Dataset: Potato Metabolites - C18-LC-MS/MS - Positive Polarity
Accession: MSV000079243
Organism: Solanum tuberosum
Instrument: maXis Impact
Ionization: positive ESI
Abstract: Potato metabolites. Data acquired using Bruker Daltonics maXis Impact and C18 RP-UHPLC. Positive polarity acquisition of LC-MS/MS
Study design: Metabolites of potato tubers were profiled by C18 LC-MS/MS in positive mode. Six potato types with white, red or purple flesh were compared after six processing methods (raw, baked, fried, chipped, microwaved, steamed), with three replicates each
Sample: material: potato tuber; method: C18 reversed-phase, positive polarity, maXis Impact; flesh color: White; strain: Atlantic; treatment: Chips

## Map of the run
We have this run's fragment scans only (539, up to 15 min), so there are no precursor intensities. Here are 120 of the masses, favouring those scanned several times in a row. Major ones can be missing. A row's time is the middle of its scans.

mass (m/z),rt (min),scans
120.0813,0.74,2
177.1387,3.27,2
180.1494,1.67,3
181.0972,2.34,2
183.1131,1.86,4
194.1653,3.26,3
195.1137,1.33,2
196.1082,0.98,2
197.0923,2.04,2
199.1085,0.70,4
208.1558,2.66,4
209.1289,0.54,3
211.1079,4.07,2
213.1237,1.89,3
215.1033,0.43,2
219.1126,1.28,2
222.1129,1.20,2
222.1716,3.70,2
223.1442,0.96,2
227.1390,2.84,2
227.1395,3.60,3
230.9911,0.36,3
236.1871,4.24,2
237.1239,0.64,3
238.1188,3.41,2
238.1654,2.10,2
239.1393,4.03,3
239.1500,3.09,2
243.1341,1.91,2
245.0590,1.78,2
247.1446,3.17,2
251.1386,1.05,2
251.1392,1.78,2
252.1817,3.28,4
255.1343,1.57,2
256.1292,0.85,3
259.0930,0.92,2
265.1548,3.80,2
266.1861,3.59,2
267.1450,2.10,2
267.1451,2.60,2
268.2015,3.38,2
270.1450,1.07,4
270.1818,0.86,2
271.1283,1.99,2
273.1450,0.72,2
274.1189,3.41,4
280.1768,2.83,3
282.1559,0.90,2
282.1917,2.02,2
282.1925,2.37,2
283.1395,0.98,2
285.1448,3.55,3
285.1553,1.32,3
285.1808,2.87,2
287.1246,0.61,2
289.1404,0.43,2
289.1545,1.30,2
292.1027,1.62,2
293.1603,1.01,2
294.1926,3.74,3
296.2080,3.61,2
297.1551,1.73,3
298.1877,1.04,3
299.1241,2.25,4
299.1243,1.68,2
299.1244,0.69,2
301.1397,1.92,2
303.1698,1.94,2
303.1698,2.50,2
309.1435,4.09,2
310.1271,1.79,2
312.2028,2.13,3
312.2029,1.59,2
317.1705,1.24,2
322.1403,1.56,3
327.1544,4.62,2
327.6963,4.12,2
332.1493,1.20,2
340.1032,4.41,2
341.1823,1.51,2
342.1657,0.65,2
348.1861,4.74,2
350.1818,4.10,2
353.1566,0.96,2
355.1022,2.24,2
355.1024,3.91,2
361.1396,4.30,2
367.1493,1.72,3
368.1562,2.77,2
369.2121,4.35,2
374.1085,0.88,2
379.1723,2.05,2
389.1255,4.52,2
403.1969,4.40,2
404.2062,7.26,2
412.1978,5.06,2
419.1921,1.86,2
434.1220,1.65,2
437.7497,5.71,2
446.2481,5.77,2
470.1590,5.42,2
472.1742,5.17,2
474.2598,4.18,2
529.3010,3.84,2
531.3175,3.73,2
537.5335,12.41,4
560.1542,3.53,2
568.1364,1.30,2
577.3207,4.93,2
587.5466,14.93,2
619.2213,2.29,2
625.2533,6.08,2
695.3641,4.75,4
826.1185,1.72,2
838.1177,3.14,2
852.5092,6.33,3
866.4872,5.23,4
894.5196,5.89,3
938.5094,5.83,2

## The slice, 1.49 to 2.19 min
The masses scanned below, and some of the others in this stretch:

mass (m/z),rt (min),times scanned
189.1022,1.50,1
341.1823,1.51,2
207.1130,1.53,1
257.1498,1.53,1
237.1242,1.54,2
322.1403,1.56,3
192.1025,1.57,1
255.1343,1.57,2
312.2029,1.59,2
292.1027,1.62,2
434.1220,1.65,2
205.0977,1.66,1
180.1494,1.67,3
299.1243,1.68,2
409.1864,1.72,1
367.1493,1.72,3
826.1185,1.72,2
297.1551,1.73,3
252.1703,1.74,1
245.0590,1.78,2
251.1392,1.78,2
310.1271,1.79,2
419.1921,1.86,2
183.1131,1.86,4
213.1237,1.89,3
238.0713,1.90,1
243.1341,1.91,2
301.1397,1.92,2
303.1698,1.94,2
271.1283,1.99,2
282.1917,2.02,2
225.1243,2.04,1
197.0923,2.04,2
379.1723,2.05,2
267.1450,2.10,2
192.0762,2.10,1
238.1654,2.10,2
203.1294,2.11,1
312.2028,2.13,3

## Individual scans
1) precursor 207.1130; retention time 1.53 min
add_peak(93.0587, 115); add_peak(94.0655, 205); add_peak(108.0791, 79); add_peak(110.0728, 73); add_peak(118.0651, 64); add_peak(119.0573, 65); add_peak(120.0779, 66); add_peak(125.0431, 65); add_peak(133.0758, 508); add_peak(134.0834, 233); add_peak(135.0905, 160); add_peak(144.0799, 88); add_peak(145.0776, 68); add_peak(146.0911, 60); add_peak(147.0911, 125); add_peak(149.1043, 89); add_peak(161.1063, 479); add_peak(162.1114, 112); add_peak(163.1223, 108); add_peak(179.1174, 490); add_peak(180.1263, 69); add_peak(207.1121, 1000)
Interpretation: Likely formula C11H14N2O2 ([M+H]+, ion C11H15N2O2+).
Peak assignments: 94.0655: C6H8N+; 118.0651: C8H8N+ (loss of C3H7NO2); 133.0758: C8H9N2+ (loss of C3H6O2); 134.0834: C8H10N2+•; 135.0905: C8H11N2+ (loss of C3H4O2); 144.0799: C10H10N+ (loss of CH5NO2); 147.0911: C9H11N2+ (loss of C2H4O2); 161.1063: C10H13N2+ (loss of CH2O2); 163.1223: C10H15N2+ (loss of CO2); 179.1174: C10H15N2O+ (loss of CO); 207.1121: C11H15N2O2+ precursor

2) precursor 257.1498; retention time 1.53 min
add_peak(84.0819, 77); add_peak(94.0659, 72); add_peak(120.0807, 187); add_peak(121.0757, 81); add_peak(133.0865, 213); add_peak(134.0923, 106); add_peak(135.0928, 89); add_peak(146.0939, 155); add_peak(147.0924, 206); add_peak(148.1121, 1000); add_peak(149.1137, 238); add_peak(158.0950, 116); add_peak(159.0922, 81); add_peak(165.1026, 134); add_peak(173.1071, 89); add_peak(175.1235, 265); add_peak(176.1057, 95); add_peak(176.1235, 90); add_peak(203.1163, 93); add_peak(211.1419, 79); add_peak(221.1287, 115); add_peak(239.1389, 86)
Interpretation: Likely formula C12H20N2O4 ([M+H]+, ion C12H21N2O4+).
Peak assignments: 84.0819: C5H10N+; 94.0659: C6H8N+; 120.0807: C8H10N+; 121.0757: C7H9N2+; 133.0865: C6H13O3+; 135.0928: C8H11N2+; 147.0924: C9H11N2+; 148.1121: C10H14N+; 159.0922: C10H11N2+; 165.1026: C9H13N2O+ (loss of C3H8O3); 173.1071: C11H13N2+; 175.1235: C11H15N2+; 176.1057: C11H14NO+; 203.1163: C12H15N2O+ (loss of 3 H2O); 221.1287: C12H17N2O2+ (loss of 2 H2O); 239.1389: C12H19N2O3+ (loss of H2O)

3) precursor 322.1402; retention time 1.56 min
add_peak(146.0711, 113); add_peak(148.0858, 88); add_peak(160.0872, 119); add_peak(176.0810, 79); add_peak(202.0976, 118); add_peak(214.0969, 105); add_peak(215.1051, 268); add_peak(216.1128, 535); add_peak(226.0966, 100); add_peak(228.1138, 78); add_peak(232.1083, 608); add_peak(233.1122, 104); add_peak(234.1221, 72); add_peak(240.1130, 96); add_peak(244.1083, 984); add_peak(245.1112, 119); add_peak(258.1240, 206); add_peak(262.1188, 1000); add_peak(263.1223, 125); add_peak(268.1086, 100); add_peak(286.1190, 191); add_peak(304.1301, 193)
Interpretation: Likely formula C15H19N3O5 ([M+H]+, ion C15H20N3O5+).
Peak assignments: 146.0711: C8H8N3+; 148.0858: C8H10N3+; 160.0872: C9H10N3+; 176.0810: C9H10N3O+; 202.0976: C11H12N3O+; 214.0969: C12H12N3O+; 216.1128: C12H14N3O+; 226.0966: C13H12N3O+; 228.1138: C13H14N3O+ (loss of C2H6O4); 232.1083: C12H14N3O2+ (loss of C3H6O3); 234.1221: C12H16N3O2+ (loss of C3H4O3); 240.1130: C14H14N3O+; 244.1083: C13H14N3O2+ (loss of C2H6O3); 258.1240: C14H16N3O2+ (loss of CH2O2 + H2O); 262.1188: C13H16N3O3+ (loss of C2H4O2); 268.1086: C15H14N3O2+ (loss of 3 H2O); 286.1190: C15H16N3O3+ (loss of 2 H2O); 304.1301: C15H18N3O4+ (loss of H2O)

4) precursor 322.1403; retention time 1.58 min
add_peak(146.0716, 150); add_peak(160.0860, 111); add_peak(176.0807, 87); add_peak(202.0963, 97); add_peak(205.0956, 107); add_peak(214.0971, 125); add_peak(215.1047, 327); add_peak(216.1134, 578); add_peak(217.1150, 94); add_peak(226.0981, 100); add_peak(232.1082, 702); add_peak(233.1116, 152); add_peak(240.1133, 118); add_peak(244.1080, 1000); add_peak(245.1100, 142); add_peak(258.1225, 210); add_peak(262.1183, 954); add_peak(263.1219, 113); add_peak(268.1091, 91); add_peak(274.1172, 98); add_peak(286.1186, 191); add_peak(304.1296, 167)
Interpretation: Likely formula C15H19N3O5 ([M+H]+, ion C15H20N3O5+).
Peak assignments: 146.0716: C8H8N3+; 160.0860: C9H10N3+; 176.0807: C9H10N3O+; 202.0963: C11H12N3O+; 205.0956: C11H13N2O2+; 214.0971: C12H12N3O+; 215.1047: C12H13N3O+•; 216.1134: C12H14N3O+; 226.0981: C13H12N3O+; 232.1082: C12H14N3O2+ (loss of C3H6O3); 240.1133: C14H14N3O+; 244.1080: C13H14N3O2+ (loss of C2H6O3); 258.1225: C14H16N3O2+ (loss of CH2O2 + H2O); 262.1183: C13H16N3O3+ (loss of C2H4O2); 268.1091: C15H14N3O2+ (loss of 3 H2O); 274.1172: C14H16N3O3+ (loss of CH4O2); 286.1186: C15H16N3O3+ (loss of 2 H2O); 304.1296: C15H18N3O4+ (loss of H2O)

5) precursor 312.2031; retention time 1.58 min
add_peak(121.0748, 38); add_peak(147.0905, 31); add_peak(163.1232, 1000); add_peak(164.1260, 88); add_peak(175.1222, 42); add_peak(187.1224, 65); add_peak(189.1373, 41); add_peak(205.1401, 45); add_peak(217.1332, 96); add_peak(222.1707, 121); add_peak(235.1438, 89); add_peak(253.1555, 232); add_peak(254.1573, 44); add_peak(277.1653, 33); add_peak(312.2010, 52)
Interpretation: Formula C14H25N5O3 ([M+H]+), rings plus double bonds: 5. No structure assigned.
Peak assignments: 163.1232: C10H15N2+; 175.1222: C11H15N2+; 187.1224: C12H15N2+; 189.1373: C12H17N2+; 217.1332: C13H17N2O+; 222.1707: C11H20N5+ (loss of C3H6O3); 235.1438: C13H19N2O2+ (loss of CH7N3O); 253.1555: C13H21N2O3+ (loss of CH5N3); 312.2010: C14H26N5O3+ precursor

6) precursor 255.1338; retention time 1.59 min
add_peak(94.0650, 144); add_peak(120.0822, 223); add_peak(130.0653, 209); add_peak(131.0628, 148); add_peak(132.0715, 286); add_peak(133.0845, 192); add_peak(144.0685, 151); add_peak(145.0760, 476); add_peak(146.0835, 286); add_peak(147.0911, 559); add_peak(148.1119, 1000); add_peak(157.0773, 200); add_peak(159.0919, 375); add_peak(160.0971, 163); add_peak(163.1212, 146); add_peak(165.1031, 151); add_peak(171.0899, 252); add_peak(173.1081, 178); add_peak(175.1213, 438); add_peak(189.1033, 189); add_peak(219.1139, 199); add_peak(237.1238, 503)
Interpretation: Likely formula C12H18N2O4 ([M+H]+, ion C12H19N2O4+).
Peak assignments: 94.0650: C6H8N+; 130.0653: C9H8N+; 144.0685: C9H8N2+•; 145.0760: C9H9N2+; 146.0835: C9H10N2+•; 147.0911: C9H11N2+; 148.1119: C10H14N+; 159.0919: C10H11N2+; 165.1031: C9H13N2O+ (loss of C3H6O3); 173.1081: C11H13N2+; 189.1033: C11H13N2O+; 219.1139: C12H15N2O2+ (loss of 2 H2O); 237.1238: C12H17N2O3+ (loss of H2O)

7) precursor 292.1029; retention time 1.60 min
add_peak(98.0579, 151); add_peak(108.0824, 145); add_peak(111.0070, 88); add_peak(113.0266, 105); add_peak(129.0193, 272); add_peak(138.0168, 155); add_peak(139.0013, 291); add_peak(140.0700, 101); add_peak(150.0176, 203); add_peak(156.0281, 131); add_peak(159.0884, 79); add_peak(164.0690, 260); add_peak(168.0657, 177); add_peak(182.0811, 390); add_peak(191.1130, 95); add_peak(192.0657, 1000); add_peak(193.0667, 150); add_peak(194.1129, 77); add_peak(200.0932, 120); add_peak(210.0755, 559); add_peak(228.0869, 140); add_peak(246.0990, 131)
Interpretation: Likely formula C11H17NO8 ([M+H]+, ion C11H18NO8+).
Peak assignments: 111.0070: C5H3O3+; 129.0193: C5H5O4+; 140.0700: C7H10NO2+; 150.0176: C7H4NO3+; 156.0281: C6H6NO4+; 168.0657: C8H10NO3+; 182.0811: C9H12NO3+; 192.0657: C10H10NO3+; 210.0755: C10H12NO4+; 228.0869: C10H14NO5+ (loss of CH2O2 + H2O)
Candidates for C11H17NO8 [M+H]+, with the chance of each: CC(C)C(NC(=O)CC(O)(CC(=O)O)C(=O)O)C(=O)O (in silico), p=10%; CC(C)C(NC(=O)C(O)(CC(=O)O)CC(=O)O)C(=O)O (in silico), p=8%; not listed, p=82%

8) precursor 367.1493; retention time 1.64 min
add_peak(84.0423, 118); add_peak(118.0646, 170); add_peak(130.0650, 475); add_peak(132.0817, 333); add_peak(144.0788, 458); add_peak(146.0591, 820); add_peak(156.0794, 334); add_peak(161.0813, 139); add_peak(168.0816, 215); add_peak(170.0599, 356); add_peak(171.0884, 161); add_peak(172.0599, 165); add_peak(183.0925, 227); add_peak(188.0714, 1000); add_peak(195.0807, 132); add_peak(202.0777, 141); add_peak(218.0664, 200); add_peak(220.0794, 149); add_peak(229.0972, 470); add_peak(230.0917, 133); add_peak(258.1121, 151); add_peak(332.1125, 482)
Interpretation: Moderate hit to 1-beta-D-Glucopyranosyl-L-tryptophan, NC(Cc1cn(C2OC(CO)C(O)C(O)C2O)c2ccccc12)C(=O)O; C17H22N2O7 as [M+H]+. The formula is firmer than the structure.
Peak assignments: 118.0646: C8H8N+; 130.0650: C9H8N+; 132.0817: C9H10N+; 146.0591: C9H8NO+; 156.0794: C11H10N+; 168.0816: C12H10N+; 170.0599: C11H8NO+; 172.0599: C7H10NO4+; 183.0925: C12H11N2+; 188.0714: C11H10NO2+; 202.0777: C16H10+•; 218.0664: C8H12NO6+; 229.0972: C13H13N2O2+; 258.1121: C15H16NO3+; 332.1125: C17H18NO6+ (loss of H2O + NH3)

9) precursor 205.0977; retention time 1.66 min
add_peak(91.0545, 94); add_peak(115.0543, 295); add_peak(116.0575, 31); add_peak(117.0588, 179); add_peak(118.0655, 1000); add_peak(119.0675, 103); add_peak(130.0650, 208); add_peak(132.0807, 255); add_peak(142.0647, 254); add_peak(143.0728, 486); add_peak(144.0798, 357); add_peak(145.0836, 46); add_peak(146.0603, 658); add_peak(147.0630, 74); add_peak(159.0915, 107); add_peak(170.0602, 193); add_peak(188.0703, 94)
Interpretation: Level 2: Tryptophan | C11H12N2O2 | [M+H]+ | NC(Cc1c[nH]c2ccccc12)C(=O)O. Compound class: Indoles and derivatives.
Peak assignments: 91.0545: C7H7+; 115.0543: C9H7+ (loss of C2H6N2O2); 118.0655: C8H8N+ (*c1c[nH]c2ccccc12); 130.0650: C9H8N+ indolylmethyl (quinolinium); 132.0807: C9H10N+ (*Cc1c[nH]c2ccccc12); 142.0647: C10H8N+ (loss of CH5NO2); 143.0728: C10H9N+•; 144.0798: C10H10N+ (loss of CH3NO2); 146.0603: C9H8NO+ (loss of C2H5NO); 159.0915: C10H11N2+ tryptophan immonium; 170.0602: C11H8NO+ (loss of H2O + NH3); 188.0703: C11H10NO2+ (loss of NH3)

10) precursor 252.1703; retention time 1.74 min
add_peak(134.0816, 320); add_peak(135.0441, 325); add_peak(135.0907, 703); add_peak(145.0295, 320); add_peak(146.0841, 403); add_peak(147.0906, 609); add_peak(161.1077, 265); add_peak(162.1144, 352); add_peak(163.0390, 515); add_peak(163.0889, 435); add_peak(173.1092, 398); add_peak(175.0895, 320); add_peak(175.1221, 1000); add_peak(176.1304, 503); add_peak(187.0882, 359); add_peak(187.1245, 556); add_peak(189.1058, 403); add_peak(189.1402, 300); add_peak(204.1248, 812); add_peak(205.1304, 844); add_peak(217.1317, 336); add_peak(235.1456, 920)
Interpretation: Tentative composition C13H22N3O2+.

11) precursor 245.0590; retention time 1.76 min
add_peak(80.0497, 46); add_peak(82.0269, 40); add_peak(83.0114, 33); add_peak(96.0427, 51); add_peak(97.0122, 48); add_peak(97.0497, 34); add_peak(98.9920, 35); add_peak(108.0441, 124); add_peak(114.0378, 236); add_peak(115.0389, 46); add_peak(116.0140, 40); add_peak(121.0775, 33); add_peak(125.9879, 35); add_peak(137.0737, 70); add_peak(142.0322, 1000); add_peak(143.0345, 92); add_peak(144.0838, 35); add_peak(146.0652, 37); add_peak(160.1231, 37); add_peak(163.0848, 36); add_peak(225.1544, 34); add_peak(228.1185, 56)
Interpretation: Likely formula C9H12N2O4S ([M+H]+, ion C9H13N2O4S+). Likely class: Carboxylic acids and derivatives.
Peak assignments: 80.0497: C5H6N+; 108.0441: C6H6NO+; 114.0378: C5H8NS+; 142.0322: C6H8NOS+
Candidates for C9H12N2O4S [M+H]+, with the chance of each: O=C(O)CNC(=O)C1CSC2CCC(=O)N21 (in silico), p=13%; O=C(O)CNC(=O)C12CCC(=O)N1CCS2 (in silico), p=3%; not listed, p=84%

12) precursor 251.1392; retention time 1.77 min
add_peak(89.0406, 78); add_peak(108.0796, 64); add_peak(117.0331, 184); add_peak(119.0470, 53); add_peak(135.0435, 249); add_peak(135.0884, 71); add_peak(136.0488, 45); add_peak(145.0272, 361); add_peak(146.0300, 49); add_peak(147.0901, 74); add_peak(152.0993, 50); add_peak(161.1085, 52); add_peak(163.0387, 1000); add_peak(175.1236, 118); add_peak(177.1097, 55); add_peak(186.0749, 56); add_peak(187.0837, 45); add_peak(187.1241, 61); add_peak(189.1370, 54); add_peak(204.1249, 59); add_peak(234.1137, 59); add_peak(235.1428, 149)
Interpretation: The ion is C13H19N2O3+. Likely class: Cinnamic acids and derivatives.
Peak assignments: 108.0796: C7H10N+; 117.0331: C8H5O+; 135.0435: C8H7O2+; 163.0387: C9H7O3+ (loss of C4H12N2); 175.1236: C11H15N2+ (loss of C2H4O3); 187.1241: C12H15N2+ (loss of CH2O2 + H2O); 234.1137: C13H16NO3+ (loss of NH3)

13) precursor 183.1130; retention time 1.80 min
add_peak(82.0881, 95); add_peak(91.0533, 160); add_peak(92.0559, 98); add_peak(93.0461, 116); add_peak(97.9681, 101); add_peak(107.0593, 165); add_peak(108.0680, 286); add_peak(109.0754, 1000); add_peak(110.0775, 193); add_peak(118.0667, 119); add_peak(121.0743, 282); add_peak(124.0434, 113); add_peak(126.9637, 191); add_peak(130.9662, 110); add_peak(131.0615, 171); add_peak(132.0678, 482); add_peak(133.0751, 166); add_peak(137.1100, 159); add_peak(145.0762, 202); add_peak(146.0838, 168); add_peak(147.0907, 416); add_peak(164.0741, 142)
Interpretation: Likely formula C9H14N2O2 ([M+H]+, ion C9H15N2O2+).
Peak assignments: 91.0533: C7H7+ (loss of C2H8N2O2); 107.0593: C6H7N2+ (loss of C3H8O2); 108.0680: C6H8N2+•; 109.0754: C6H9N2+ (loss of C3H6O2); 131.0615: C8H7N2+; 132.0678: C8H8N2+•; 133.0751: C8H9N2+; 146.0838: C9H10N2+•; 147.0907: C9H11N2+ (loss of 2 H2O)

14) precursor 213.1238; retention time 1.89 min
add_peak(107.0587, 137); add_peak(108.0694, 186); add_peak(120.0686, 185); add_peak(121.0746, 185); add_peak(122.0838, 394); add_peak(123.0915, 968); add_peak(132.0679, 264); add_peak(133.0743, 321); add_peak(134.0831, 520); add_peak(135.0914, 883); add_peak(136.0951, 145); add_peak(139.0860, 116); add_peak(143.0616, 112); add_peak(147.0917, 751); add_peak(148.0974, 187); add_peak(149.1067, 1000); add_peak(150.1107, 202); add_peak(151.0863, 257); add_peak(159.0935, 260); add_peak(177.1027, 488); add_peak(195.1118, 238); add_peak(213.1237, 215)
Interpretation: Likely formula C10H16N2O3 ([M+H]+, ion C10H17N2O3+). Likely class: Diazines.
Peak assignments: 120.0686: C7H8N2+•; 122.0838: C7H10N2+•; 123.0915: C7H11N2+ (loss of C3H6O3); 132.0679: C8H8N2+•; 134.0831: C8H10N2+•; 135.0914: C8H11N2+ (loss of C2H6O3); 139.0860: C7H11N2O+ (loss of C3H6O2); 147.0917: C9H11N2+; 149.1067: C9H13N2+ (loss of CH2O2 + H2O); 151.0863: C8H11N2O+ (loss of C2H6O2); 177.1027: C10H13N2O+ (loss of 2 H2O); 195.1118: C10H15N2O2+ (loss of H2O); 213.1237: C10H17N2O3+ precursor
Candidates for C10H16N2O3 [M+H]+, with the chance of each: 4-(5,6-dimethylpyrazin-2-yl)butane-1,2,3-triol, Cc1ncc(CC(O)C(O)CO)nc1C, p=13%; Cc1cnc(C)c(CC(O)C(O)CO)n1 (in silico), p=6%; Cc1cnc(CC(O)C(O)CO)c(C)n1 (in silico), p=3%; not listed, p=78%

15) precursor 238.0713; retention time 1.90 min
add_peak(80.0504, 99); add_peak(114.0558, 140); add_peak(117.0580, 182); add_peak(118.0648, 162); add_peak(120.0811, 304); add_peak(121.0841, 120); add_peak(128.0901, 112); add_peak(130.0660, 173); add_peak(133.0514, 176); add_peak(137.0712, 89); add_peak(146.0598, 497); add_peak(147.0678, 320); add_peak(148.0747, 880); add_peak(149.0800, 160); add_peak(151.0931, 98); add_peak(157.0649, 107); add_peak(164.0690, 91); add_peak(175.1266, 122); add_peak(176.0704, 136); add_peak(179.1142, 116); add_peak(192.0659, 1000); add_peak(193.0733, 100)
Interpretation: Likely formula C11H11NO5 ([M+H]+, ion C11H12NO5+).
Peak assignments: 80.0504: C5H6N+; 114.0558: C5H8NO2+; 117.0580: C8H7N+•; 118.0648: C8H8N+; 120.0811: C8H10N+; 130.0660: C9H8N+; 133.0514: C8H7NO+•; 146.0598: C9H8NO+ (loss of C2H4O4); 147.0678: C9H9NO+•; 148.0747: C9H10NO+ (loss of C2H2O4); 176.0704: C10H10NO2+ (loss of CH2O3); 192.0659: C10H10NO3+ (loss of CH2O2); 193.0733: C10H11NO3+•
Candidates for C11H11NO5 [M+H]+, with the chance of each: O=C(O)CC1=C(c2ccoc2)CNC1C(=O)O, p=16%; not listed, p=84%

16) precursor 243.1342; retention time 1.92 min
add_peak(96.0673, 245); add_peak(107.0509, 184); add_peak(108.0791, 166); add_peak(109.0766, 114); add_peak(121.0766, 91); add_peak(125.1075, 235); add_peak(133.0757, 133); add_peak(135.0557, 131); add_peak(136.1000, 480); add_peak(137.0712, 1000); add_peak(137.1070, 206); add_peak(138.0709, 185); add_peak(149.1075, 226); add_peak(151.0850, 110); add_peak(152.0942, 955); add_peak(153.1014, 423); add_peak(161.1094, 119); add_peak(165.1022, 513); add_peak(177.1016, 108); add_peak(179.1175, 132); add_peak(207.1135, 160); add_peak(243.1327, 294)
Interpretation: Likely formula C11H18N2O4 ([M+H]+, ion C11H19N2O4+). Likely class: Diazines.
Peak assignments: 109.0766: C6H9N2+; 121.0766: C7H9N2+; 125.1075: C7H13N2+; 133.0757: C8H9N2+; 136.1000: C8H12N2+•; 137.0712: C7H9N2O+; 137.1070: C8H13N2+; 149.1075: C9H13N2+ (loss of C2H6O4); 152.0942: C8H12N2O+•; 153.1014: C8H13N2O+ (loss of C3H6O3); 165.1022: C9H13N2O+ (loss of C2H6O3); 177.1016: C10H13N2O+; 179.1175: C10H15N2O+ (loss of CH2O2 + H2O); 207.1135: C11H15N2O2+ (loss of 2 H2O); 243.1327: C11H19N2O4+ precursor

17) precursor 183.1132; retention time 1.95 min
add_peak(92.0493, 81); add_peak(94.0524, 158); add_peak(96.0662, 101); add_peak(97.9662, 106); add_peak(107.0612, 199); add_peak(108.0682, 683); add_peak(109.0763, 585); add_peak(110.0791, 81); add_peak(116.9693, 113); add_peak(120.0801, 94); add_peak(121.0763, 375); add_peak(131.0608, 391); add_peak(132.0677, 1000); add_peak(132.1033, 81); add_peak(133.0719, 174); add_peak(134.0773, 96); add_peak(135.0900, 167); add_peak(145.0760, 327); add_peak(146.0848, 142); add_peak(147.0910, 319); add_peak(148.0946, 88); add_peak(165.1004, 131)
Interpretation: Likely formula C9H14N2O2 ([M+H]+, ion C9H15N2O2+). Likely class: Diazines.
Peak assignments: 92.0493: C6H6N+ (loss of C3H9NO2); 94.0524: C5H6N2+•; 107.0612: C6H7N2+ (loss of C3H8O2); 108.0682: C6H8N2+•; 109.0763: C6H9N2+ (loss of C3H6O2); 120.0801: C8H10N+ (loss of CH5NO2); 121.0763: C7H9N2+ (loss of C2H6O2); 131.0608: C8H7N2+; 132.0677: C8H8N2+•; 146.0848: C9H10N2+•; 147.0910: C9H11N2+ (loss of 2 H2O)

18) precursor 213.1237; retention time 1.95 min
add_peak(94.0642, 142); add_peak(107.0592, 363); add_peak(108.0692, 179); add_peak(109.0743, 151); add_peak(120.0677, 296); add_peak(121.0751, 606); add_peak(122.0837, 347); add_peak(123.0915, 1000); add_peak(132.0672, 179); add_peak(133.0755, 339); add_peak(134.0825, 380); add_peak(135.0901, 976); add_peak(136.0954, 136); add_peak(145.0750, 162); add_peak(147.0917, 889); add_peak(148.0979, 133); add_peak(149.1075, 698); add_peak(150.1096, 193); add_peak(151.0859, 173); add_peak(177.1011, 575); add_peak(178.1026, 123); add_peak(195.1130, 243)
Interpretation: Likely formula C10H16N2O3 ([M+H]+, ion C10H17N2O3+). Likely class: Diazines.
Peak assignments: 94.0642: C6H8N+; 107.0592: C6H7N2+; 108.0692: C6H8N2+•; 120.0677: C7H8N2+•; 121.0751: C7H9N2+ (loss of C3H8O3); 122.0837: C7H10N2+•; 123.0915: C7H11N2+ (loss of C3H6O3); 132.0672: C8H8N2+•; 133.0755: C8H9N2+; 145.0750: C9H9N2+; 147.0917: C9H11N2+; 149.1075: C9H13N2+ (loss of CH2O2 + H2O); 151.0859: C8H11N2O+ (loss of C2H6O2); 177.1011: C10H13N2O+ (loss of 2 H2O); 195.1130: C10H15N2O2+ (loss of H2O)
Candidates for C10H16N2O3 [M+H]+, with the chance of each: 4-(5,6-dimethylpyrazin-2-yl)butane-1,2,3-triol, Cc1ncc(CC(O)C(O)CO)nc1C, p=13%; Cc1cnc(C)c(CC(O)C(O)CO)n1 (in silico), p=6%; Cc1cnc(CC(O)C(O)CO)c(C)n1 (in silico), p=3%; not listed, p=78%

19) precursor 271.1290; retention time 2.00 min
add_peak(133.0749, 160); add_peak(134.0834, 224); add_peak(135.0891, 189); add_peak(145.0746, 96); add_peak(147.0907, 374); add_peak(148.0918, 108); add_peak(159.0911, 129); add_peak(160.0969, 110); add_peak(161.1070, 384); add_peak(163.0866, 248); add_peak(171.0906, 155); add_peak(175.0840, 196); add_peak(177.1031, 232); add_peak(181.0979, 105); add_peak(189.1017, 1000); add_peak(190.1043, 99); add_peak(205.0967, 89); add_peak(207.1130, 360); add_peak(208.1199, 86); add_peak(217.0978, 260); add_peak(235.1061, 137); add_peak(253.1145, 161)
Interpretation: Likely formula C12H18N2O5 ([M+H]+, ion C12H19N2O5+).
Peak assignments: 133.0749: C8H9N2+; 134.0834: C8H10N2+•; 147.0907: C9H11N2+; 159.0911: C10H11N2+; 160.0969: C7H14NO3+; 161.1070: C10H13N2+; 163.0866: C9H11N2O+; 171.0906: C11H11N2+; 177.1031: C10H13N2O+ (loss of C2H6O4); 181.0979: C9H13N2O2+ (loss of C3H6O3); 189.1017: C11H13N2O+; 205.0967: C11H13N2O2+; 207.1130: C11H15N2O2+ (loss of CH2O2 + H2O); 217.0978: C12H13N2O2+ (loss of 3 H2O); 235.1061: C12H15N2O3+ (loss of 2 H2O)

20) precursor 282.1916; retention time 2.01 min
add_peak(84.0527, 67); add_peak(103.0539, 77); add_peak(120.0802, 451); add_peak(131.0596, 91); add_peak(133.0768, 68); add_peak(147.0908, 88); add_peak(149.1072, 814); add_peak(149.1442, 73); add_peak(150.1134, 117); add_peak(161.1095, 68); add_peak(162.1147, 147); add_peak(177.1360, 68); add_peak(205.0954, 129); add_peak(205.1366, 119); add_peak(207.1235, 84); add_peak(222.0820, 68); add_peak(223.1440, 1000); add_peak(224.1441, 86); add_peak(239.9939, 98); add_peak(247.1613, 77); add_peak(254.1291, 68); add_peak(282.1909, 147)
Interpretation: Small ions: 103.0539 C8H7+. No confident formula. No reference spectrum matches.

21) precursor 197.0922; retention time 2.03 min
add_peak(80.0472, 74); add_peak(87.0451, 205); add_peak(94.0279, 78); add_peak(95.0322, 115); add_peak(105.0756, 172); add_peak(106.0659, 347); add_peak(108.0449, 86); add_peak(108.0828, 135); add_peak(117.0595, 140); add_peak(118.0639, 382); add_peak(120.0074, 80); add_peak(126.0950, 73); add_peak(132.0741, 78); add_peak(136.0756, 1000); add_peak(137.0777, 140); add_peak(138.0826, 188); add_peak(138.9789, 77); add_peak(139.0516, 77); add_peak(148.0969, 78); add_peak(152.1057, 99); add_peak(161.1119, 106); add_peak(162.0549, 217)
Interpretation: Likely formula C9H12N2O3 ([M+H]+, ion C9H13N2O3+).
Peak assignments: 87.0451: C4H7O2+; 94.0279: C5H4NO+; 106.0659: C7H8N+ (loss of C2H5NO3); 108.0449: C6H6NO+ (loss of C3H7NO2); 118.0639: C8H8N+ (loss of CH5NO3); 136.0756: C8H10NO+ (loss of CH3NO2); 162.0549: C9H8NO2+ (loss of H2O + NH3)

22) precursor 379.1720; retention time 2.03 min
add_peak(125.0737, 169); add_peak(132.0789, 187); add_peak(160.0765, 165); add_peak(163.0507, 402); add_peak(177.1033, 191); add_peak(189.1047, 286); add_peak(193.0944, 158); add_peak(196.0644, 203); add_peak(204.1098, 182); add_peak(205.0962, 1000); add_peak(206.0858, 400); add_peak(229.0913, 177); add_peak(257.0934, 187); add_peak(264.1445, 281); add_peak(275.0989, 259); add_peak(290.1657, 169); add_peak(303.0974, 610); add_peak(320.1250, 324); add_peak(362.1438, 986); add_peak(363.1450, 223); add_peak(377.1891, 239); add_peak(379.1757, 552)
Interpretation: Neutral losses: NH3 to 362.1438. No confident formula. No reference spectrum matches.

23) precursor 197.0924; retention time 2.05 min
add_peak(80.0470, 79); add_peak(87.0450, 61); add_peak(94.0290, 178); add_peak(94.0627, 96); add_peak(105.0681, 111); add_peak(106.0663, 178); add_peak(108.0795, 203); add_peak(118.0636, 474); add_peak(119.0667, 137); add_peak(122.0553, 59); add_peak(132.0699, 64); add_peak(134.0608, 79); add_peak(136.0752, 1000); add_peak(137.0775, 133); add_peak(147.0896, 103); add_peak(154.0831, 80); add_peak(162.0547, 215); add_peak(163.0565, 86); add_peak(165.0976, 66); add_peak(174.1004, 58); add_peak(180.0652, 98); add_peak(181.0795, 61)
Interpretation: The ion is C9H13N2O3+.
Peak assignments: 87.0450: C4H7O2+; 94.0290: C5H4NO+; 108.0795: C7H10N+ (loss of C2H3NO3); 134.0608: C8H8NO+ (loss of CH5NO2); 136.0752: C8H10NO+ (loss of CH3NO2); 162.0547: C9H8NO2+ (loss of H2O + NH3); 180.0652: C9H10NO3+ (loss of NH3)

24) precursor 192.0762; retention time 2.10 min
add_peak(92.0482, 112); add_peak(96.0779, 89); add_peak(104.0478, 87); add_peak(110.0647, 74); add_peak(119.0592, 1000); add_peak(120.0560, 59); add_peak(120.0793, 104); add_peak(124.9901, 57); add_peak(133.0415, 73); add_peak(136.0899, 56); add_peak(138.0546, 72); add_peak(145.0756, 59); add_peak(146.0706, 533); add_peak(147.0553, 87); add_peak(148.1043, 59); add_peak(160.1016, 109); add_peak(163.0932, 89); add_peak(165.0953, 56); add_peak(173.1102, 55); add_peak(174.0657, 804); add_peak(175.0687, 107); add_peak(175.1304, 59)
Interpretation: Likely formula C9H9N3O2 ([M+H]+, ion C9H10N3O2+).
Peak assignments: 92.0482: C6H6N+; 119.0592: C7H7N2+ (loss of C2H3NO2); 120.0560: C6H6N3+ (loss of C3H4O2); 138.0546: C7H8NO2+ (loss of C2H2N2); 146.0706: C8H8N3+ (loss of CH2O2); 147.0553: C8H7N2O+ (loss of CH3NO); 174.0657: C9H8N3O+ (loss of H2O)

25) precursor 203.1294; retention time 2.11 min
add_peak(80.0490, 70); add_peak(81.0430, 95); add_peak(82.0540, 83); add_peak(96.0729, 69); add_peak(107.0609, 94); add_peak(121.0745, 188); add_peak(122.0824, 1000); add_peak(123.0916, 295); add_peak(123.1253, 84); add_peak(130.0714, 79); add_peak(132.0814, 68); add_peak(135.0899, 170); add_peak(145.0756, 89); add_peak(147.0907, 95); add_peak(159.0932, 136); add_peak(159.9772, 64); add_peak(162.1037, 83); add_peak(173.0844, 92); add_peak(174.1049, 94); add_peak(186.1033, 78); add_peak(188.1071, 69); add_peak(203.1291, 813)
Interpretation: The ion is C11H15N4+. This scan alone may not settle the call.

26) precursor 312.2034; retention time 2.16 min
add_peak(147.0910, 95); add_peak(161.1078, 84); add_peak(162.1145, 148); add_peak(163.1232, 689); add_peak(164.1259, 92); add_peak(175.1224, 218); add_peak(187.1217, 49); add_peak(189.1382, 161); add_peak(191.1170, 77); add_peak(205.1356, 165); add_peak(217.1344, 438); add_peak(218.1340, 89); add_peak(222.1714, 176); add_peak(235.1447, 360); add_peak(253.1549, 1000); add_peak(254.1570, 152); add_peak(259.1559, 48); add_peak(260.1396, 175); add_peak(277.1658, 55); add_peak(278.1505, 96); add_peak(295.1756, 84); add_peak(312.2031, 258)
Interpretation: Tentative composition C14H26N5O3+.
Peak assignments: 147.0910: C9H11N2+; 161.1078: C10H13N2+; 162.1145: C10H14N2+•; 163.1232: C10H15N2+; 175.1224: C11H15N2+; 187.1217: C12H15N2+; 189.1382: C12H17N2+; 191.1170: C11H15N2O+; 217.1344: C13H17N2O+; 222.1714: C11H20N5+ (loss of C3H6O3); 235.1447: C13H19N2O2+ (loss of CH7N3O); 253.1549: C13H21N2O3+ (loss of CH5N3); 259.1559: C14H19N4O+ (loss of 2 H2O + NH3); 277.1658: C14H21N4O2+ (loss of H2O + NH3); 295.1756: C14H23N4O3+ (loss of NH3); 312.2031: C14H26N5O3+ precursor

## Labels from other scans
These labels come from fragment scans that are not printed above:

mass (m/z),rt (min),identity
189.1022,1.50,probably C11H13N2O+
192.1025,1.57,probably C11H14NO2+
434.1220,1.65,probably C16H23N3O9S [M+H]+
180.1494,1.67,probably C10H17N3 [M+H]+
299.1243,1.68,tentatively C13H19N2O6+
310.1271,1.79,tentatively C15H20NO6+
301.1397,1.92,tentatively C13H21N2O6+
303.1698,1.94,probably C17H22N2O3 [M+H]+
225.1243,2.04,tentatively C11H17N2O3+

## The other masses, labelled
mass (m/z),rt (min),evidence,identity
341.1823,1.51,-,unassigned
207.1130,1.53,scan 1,probably C11H14N2O2 [M+H]+
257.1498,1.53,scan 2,probably C12H20N2O4 [M+H]+
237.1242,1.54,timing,probably [M+H-H2O]+ of the molecule that gives 255.1343 (C12H18N2O4)
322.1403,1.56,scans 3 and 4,probably C15H19N3O5 [M+H]+
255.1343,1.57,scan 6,probably C12H18N2O4 [M+H]+
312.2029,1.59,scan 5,probably C14H25N5O3 [M+H]+
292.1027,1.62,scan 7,probably C11H17NO8 [M+H]+
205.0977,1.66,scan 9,"putatively Tryptophan, C11H12N2O2 [M+H]+"
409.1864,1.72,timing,probably [2M+H]+ of the molecule that gives 205.0977 (putatively Tryptophan)
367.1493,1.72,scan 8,"tentatively 1-beta-D-Glucopyranosyl-L-tryptophan or an isomer, C17H22N2O7 [M+H]+"
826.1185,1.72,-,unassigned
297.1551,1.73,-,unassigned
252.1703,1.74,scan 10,tentatively C13H22N3O2+
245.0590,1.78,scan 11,probably C9H12N2O4S [M+H]+
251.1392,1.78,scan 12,C13H19N2O3+
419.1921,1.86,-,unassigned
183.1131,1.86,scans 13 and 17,probably C9H14N2O2 [M+H]+
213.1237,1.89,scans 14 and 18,probably C10H16N2O3 [M+H]+
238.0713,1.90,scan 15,probably C11H11NO5 [M+H]+
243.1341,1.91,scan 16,probably C11H18N2O4 [M+H]+
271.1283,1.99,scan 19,probably C12H18N2O5 [M+H]+
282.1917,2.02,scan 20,unassigned
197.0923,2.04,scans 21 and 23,probably C9H12N2O3 [M+H]+
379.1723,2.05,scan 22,unassigned
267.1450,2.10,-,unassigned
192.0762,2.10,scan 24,probably C9H9N3O2 [M+H]+
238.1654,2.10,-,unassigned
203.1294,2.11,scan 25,probably C11H15N4+
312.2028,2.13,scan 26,tentatively C14H26N5O3+

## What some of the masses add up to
- At 1.57 min, 2 masses probably come from one molecule, C12H18N2O4: 255.1343 [M+H]+ and 237.1242 [M+H-H2O]+.
- At 1.66 min, 2 masses probably come from one molecule, putatively Tryptophan (C11H12N2O2): 205.0977 [M+H]+ and 409.1864 [2M+H]+.